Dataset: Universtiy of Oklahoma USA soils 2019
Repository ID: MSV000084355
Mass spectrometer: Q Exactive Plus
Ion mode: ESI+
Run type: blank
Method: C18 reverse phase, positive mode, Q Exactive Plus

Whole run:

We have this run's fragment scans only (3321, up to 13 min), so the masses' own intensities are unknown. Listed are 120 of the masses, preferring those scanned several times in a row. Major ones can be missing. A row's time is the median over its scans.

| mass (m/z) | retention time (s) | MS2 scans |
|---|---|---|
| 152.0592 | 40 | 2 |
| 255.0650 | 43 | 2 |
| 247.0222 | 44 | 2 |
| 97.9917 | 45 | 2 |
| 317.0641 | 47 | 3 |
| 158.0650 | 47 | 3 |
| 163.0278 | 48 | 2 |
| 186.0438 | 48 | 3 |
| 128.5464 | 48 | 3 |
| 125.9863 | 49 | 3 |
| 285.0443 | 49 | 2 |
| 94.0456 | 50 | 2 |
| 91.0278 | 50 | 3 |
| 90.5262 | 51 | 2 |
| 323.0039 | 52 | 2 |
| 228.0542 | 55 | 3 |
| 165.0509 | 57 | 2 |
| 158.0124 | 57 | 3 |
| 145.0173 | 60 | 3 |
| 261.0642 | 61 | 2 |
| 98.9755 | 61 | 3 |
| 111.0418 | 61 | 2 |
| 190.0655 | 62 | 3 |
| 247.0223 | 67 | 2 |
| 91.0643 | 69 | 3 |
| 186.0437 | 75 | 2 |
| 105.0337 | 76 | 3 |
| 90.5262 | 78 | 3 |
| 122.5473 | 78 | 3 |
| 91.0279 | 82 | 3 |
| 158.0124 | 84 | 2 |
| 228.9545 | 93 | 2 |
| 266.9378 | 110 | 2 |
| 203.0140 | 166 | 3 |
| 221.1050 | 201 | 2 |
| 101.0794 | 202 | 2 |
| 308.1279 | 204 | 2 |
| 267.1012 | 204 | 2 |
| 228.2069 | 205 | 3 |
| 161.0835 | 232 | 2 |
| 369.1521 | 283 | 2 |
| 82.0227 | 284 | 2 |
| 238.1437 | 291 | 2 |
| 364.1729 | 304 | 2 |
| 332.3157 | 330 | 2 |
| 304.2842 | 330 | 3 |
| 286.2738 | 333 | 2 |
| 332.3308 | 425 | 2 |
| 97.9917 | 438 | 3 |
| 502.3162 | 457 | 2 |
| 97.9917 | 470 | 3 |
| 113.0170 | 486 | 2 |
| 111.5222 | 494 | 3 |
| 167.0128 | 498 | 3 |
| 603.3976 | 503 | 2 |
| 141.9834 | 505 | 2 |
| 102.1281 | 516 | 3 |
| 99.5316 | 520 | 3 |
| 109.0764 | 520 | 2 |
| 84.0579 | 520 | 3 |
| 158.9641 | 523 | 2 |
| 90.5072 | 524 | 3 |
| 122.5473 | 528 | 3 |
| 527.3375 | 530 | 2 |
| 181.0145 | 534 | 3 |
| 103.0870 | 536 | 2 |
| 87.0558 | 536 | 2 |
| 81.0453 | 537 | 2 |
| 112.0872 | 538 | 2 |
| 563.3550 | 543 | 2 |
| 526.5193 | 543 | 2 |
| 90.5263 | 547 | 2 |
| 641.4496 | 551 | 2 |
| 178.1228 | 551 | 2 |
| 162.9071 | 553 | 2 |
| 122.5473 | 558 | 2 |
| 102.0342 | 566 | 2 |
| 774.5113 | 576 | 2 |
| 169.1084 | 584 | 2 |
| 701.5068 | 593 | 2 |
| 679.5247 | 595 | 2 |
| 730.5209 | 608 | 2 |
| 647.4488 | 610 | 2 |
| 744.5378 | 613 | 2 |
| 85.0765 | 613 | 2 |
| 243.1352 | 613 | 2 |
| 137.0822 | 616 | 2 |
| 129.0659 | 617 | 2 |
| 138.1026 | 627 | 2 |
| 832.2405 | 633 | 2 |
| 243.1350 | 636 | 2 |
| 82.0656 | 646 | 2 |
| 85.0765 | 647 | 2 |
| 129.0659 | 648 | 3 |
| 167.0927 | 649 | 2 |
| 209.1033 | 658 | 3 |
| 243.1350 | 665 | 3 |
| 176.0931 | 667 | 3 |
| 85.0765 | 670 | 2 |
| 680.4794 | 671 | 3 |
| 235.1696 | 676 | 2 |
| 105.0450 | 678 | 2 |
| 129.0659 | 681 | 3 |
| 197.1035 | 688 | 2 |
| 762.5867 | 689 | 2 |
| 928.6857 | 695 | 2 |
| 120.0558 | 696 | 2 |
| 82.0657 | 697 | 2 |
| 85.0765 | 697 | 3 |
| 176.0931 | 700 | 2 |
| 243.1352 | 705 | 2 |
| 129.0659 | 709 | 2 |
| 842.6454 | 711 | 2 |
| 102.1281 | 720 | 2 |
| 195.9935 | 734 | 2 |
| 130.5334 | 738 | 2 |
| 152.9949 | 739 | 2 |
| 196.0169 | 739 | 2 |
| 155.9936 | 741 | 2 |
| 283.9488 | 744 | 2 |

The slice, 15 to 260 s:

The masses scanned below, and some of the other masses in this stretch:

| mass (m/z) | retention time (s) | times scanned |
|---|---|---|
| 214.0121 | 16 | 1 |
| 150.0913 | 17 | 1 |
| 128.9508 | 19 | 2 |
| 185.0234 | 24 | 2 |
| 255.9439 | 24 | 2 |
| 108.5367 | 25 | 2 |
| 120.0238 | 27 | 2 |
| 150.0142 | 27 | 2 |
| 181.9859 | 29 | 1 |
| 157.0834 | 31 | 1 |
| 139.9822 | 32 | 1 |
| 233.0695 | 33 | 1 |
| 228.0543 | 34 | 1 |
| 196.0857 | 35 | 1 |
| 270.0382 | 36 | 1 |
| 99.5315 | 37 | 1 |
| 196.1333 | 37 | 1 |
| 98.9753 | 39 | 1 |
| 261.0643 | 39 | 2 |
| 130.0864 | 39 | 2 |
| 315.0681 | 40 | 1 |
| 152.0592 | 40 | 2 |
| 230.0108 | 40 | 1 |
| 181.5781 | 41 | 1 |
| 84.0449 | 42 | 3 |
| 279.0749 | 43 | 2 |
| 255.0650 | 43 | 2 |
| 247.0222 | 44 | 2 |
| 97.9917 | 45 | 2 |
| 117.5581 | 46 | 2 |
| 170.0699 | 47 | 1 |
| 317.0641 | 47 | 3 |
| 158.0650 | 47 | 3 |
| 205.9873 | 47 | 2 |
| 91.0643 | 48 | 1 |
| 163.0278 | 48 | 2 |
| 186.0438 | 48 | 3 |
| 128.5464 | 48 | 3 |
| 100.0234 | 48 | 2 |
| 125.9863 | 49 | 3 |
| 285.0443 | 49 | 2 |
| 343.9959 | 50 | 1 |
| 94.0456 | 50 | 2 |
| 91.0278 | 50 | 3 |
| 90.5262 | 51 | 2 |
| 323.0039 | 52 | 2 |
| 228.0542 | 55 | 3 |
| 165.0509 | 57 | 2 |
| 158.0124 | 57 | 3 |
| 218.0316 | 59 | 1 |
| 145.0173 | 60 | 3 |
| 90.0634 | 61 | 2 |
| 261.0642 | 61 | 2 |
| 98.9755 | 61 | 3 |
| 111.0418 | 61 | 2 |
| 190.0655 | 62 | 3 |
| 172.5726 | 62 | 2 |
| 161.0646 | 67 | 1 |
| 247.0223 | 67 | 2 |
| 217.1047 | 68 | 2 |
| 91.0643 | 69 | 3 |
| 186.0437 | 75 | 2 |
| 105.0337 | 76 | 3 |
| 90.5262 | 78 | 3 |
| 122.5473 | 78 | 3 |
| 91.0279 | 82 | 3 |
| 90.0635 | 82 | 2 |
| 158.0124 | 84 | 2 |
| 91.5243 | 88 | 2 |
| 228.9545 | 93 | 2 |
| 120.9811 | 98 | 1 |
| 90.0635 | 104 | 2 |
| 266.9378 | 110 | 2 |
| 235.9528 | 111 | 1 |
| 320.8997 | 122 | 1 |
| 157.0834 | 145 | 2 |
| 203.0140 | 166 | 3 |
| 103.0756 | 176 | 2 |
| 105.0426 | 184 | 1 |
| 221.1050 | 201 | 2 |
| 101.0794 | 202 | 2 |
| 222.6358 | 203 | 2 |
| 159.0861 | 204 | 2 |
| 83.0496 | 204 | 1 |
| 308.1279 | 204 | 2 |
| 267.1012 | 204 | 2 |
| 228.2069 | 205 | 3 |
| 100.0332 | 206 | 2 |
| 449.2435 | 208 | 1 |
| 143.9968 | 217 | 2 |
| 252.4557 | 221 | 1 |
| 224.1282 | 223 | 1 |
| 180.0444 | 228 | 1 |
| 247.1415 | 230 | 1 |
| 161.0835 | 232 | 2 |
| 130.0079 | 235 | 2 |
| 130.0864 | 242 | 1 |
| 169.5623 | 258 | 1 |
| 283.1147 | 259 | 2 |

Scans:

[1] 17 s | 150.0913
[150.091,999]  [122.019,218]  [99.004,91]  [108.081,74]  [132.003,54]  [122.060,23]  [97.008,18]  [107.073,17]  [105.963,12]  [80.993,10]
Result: Tentative composition C9H12NO+.

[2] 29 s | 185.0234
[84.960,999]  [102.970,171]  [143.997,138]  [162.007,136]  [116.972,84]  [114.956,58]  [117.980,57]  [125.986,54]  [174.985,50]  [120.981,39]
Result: Reads as calcium adduct ion (CaC5H9N2O3+).

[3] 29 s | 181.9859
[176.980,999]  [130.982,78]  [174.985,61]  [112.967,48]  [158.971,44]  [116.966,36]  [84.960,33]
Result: Likely inorganic or metal-containing ion.

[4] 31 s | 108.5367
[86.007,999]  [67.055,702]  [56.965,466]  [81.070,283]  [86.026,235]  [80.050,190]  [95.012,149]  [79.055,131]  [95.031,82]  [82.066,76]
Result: No confident formula. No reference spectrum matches.

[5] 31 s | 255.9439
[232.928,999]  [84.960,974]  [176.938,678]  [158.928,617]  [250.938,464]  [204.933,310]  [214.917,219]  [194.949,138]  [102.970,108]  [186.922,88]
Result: Likely inorganic or metal-containing ion.

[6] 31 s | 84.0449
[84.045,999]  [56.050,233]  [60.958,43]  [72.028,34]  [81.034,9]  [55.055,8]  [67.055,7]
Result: Losses from the precursor: CO to 56.050. Low-mass fragments fit 56.050 C3H6N+. Candidate ion formulas, none certain: C4H6NO+, score 0.11. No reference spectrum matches.

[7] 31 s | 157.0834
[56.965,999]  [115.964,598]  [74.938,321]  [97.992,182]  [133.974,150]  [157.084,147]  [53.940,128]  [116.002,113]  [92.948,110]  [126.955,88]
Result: The ion is C6H14NaO3+. Another ion of the same compound would help confirm this. Much of the strong signal is not assigned to this ion.

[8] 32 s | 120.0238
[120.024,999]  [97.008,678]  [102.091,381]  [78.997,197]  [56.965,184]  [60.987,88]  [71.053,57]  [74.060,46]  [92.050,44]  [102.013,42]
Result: No confident formula. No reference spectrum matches.

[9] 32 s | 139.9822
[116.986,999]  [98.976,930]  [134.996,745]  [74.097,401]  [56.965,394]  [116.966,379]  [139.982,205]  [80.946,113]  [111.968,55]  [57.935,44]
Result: Likely inorganic or metal-containing ion.

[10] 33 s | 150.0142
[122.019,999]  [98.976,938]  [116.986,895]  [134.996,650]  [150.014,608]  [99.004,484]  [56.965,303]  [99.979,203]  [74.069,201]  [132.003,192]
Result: Losses from the precursor: H2O to 132.003, CO to 122.019. No confident formula. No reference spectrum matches.

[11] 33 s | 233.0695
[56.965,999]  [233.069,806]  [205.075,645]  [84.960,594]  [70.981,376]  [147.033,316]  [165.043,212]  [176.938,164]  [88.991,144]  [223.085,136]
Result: Reads as calcium adduct ion (CaC8H17O5+).

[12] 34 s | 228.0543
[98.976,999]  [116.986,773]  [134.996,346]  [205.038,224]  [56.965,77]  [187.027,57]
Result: Reads as calcium adduct ion (CaC8H14NO4+).

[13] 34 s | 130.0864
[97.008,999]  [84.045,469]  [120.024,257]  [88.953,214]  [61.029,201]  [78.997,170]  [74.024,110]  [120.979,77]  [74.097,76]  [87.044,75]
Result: Tentative composition C6H12NO2+. Much of the strong signal is not assigned to this ion.

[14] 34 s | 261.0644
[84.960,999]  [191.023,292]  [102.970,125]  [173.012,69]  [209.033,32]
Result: Reads as calcium adduct ion (CaC9H17O6+).

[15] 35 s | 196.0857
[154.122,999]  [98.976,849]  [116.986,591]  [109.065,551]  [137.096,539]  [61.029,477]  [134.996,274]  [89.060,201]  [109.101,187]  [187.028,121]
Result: Reads as calcium adduct ion (CaC5H18NO4+).

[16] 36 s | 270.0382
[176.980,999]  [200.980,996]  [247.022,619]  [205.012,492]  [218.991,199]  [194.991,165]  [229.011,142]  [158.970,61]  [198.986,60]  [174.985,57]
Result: Likely metal adduct ion.

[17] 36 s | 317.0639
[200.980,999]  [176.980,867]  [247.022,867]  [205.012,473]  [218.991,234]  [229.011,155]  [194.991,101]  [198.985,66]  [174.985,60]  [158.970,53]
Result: Candidate ion formulas, none certain: C14H14NaO7+, score 0.13. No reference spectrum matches.

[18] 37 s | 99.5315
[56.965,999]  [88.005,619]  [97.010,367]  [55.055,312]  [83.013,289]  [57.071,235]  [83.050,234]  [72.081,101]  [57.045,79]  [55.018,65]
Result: No confident formula. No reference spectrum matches.

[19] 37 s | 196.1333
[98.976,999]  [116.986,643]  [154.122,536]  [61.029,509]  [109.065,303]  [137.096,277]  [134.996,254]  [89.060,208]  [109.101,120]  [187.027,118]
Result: Tentative composition C11H18NO2+. Much of the strong signal is not assigned to this ion.

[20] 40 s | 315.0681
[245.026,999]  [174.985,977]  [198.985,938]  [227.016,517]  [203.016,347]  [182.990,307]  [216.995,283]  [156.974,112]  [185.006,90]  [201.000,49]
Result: Reads as iron adduct ion (FeC16H19O3+).

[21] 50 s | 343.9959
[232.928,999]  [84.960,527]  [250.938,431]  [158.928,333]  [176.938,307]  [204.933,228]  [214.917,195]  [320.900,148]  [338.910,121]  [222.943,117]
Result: Likely inorganic or metal-containing ion.

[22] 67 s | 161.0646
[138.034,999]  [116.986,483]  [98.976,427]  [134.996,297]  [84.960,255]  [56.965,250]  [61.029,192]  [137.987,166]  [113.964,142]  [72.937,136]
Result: Low-mass fragments fit 61.029 C2H5O2+. No confident formula. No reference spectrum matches.

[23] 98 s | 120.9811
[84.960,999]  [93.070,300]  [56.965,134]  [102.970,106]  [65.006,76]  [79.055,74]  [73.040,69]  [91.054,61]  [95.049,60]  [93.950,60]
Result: Likely inorganic or metal-containing ion.

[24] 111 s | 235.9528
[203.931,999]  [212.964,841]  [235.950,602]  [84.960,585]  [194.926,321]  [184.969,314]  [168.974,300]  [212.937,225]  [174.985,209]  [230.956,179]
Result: Likely inorganic or metal-containing ion.

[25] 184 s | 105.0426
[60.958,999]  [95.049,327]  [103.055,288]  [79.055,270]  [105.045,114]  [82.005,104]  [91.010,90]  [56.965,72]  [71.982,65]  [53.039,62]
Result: Low-mass fragments fit 53.039 C4H5+. No confident formula. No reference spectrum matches.

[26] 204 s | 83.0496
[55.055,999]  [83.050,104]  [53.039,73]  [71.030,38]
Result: Likely formula C5H6O ([M+H]+, ion C5H7O+).
Assigned peaks: 83.050 C5H7O+ (precursor); 55.055 C4H7+ (loss of CO); 53.039 C4H5+ (loss of CH2O)

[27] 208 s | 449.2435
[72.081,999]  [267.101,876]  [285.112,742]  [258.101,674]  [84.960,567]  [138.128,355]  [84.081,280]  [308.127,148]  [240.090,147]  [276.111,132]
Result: Low-mass fragments fit 138.128 C9H16N+, 84.081 C5H10N+, 72.081 C4H10N+. No confident formula. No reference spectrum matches.

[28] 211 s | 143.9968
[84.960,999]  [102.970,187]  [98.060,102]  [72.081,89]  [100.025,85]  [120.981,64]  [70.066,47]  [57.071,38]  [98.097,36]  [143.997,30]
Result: Reads as calcium adduct ion (CaC4H5N2Na+).

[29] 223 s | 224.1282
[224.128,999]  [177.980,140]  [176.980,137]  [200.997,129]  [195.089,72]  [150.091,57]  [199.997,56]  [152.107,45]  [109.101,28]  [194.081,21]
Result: Tentative composition C12H18NO3+. This spectrum alone may not be enough to confirm it.

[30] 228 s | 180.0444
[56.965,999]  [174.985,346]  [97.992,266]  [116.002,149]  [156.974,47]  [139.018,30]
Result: Reads as calcium adduct ion (CaC6H10N3O+).

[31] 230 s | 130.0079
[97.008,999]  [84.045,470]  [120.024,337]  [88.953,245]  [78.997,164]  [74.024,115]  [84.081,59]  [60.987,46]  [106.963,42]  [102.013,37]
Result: Reads as aluminium adduct ion (AlC3H5NO3+).

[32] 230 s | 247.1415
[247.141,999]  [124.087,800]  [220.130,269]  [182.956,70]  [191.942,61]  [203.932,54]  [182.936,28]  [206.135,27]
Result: Losses from the precursor: HCN to 220.130. Low-mass fragments fit 124.087 C6H10N3+. No confident formula. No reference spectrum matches.

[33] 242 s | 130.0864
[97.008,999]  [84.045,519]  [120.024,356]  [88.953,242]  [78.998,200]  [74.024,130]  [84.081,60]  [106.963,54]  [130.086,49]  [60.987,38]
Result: Tentative composition C6H12NO2+. Much of the strong signal is not assigned to this ion.

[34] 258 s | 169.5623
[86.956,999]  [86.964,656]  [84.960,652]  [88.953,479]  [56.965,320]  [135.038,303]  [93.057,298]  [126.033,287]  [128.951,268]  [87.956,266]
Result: No confident formula. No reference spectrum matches.

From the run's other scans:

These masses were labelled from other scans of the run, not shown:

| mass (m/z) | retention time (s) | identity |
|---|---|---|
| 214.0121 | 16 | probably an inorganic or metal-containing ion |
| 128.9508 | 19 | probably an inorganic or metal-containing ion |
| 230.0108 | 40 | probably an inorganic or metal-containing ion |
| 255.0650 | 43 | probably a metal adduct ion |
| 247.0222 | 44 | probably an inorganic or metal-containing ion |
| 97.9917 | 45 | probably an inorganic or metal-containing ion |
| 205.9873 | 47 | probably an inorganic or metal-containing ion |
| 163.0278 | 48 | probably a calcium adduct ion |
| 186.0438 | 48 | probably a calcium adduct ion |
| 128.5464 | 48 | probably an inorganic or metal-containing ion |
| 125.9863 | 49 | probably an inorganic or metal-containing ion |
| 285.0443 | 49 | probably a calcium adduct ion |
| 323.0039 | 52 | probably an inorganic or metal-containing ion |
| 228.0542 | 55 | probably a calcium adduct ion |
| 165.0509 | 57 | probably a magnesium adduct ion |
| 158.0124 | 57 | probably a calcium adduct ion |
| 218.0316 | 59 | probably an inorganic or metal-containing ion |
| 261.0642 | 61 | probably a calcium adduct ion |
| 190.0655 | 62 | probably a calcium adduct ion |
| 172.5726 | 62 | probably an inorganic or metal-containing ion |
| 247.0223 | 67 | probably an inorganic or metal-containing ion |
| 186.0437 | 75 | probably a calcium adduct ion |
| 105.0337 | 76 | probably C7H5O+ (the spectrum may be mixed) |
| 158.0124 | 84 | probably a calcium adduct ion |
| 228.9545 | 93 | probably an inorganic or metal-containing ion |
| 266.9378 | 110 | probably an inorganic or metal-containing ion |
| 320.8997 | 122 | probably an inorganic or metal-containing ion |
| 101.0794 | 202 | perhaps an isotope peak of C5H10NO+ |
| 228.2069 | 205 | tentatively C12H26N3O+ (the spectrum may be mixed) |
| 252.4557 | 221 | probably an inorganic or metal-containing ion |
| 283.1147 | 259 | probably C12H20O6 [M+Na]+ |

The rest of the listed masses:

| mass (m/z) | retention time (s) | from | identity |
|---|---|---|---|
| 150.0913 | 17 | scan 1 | tentatively C9H12NO+ |
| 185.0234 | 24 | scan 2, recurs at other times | probably a calcium adduct ion (perhaps background, or a peak's tail) |
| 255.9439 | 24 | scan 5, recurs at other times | probably an inorganic or metal-containing ion (perhaps background, or a peak's tail) |
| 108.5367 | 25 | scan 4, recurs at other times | no label (perhaps background, or a peak's tail) |
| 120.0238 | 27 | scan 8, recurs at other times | no label (perhaps background, or a peak's tail) |
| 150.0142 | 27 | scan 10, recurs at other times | no label (perhaps background, or a peak's tail) |
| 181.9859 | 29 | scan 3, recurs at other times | probably an inorganic or metal-containing ion (perhaps background, or a peak's tail) |
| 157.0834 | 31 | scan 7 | probably C6H14NaO3+ (the spectrum may be mixed) |
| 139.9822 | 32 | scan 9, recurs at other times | probably an inorganic or metal-containing ion (perhaps background, or a peak's tail) |
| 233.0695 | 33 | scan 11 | probably a calcium adduct ion |
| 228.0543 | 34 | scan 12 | probably a calcium adduct ion |
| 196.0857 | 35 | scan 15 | probably a calcium adduct ion |
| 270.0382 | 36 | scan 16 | probably a metal adduct ion |
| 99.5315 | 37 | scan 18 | no label |
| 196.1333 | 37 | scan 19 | tentatively C11H18NO2+ (the spectrum may be mixed) |
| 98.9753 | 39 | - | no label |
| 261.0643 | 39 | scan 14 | probably a calcium adduct ion |
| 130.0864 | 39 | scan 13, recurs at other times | tentatively C6H12NO2+ (the spectrum may be mixed) (perhaps background, or a peak's tail) |
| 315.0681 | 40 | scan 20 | probably an iron adduct ion |
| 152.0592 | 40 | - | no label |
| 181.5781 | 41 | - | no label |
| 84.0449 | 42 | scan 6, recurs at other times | no label (perhaps background, or a peak's tail) |
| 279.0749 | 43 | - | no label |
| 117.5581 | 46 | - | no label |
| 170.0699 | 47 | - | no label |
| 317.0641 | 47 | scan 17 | no label |
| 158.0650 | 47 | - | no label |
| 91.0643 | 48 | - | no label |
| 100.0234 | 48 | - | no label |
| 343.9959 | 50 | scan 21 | probably an inorganic or metal-containing ion |
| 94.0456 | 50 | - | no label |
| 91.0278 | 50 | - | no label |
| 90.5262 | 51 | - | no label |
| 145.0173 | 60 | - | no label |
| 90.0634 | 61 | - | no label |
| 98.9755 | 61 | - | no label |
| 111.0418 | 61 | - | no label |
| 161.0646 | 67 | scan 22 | no label |
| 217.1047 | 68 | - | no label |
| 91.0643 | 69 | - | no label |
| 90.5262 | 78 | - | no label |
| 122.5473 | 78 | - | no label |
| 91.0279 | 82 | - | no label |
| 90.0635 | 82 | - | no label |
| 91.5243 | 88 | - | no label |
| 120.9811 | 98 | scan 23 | probably an inorganic or metal-containing ion |
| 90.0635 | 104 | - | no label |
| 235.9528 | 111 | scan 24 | probably an inorganic or metal-containing ion |
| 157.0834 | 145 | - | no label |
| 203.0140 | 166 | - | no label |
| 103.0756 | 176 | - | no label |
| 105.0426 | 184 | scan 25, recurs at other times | no label (perhaps background, or a peak's tail) |
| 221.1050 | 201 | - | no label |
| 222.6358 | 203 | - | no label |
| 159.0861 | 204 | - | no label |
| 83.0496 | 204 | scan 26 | probably C5H6O [M+H]+ |
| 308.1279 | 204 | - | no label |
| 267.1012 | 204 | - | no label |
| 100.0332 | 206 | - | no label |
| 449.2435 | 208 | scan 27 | no label |
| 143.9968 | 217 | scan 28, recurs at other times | probably a calcium adduct ion (perhaps background, or a peak's tail) |
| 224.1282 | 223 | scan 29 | tentatively C12H18NO3+ |
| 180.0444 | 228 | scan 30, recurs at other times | probably a calcium adduct ion (perhaps background, or a peak's tail) |
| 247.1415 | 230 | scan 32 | no label |
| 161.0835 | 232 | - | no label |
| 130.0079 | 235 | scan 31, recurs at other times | probably an aluminium adduct ion (perhaps background, or a peak's tail) |
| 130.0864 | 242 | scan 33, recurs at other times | tentatively C6H12NO2+ (the spectrum may be mixed) (perhaps background, or a peak's tail) |
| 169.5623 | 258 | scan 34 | no label |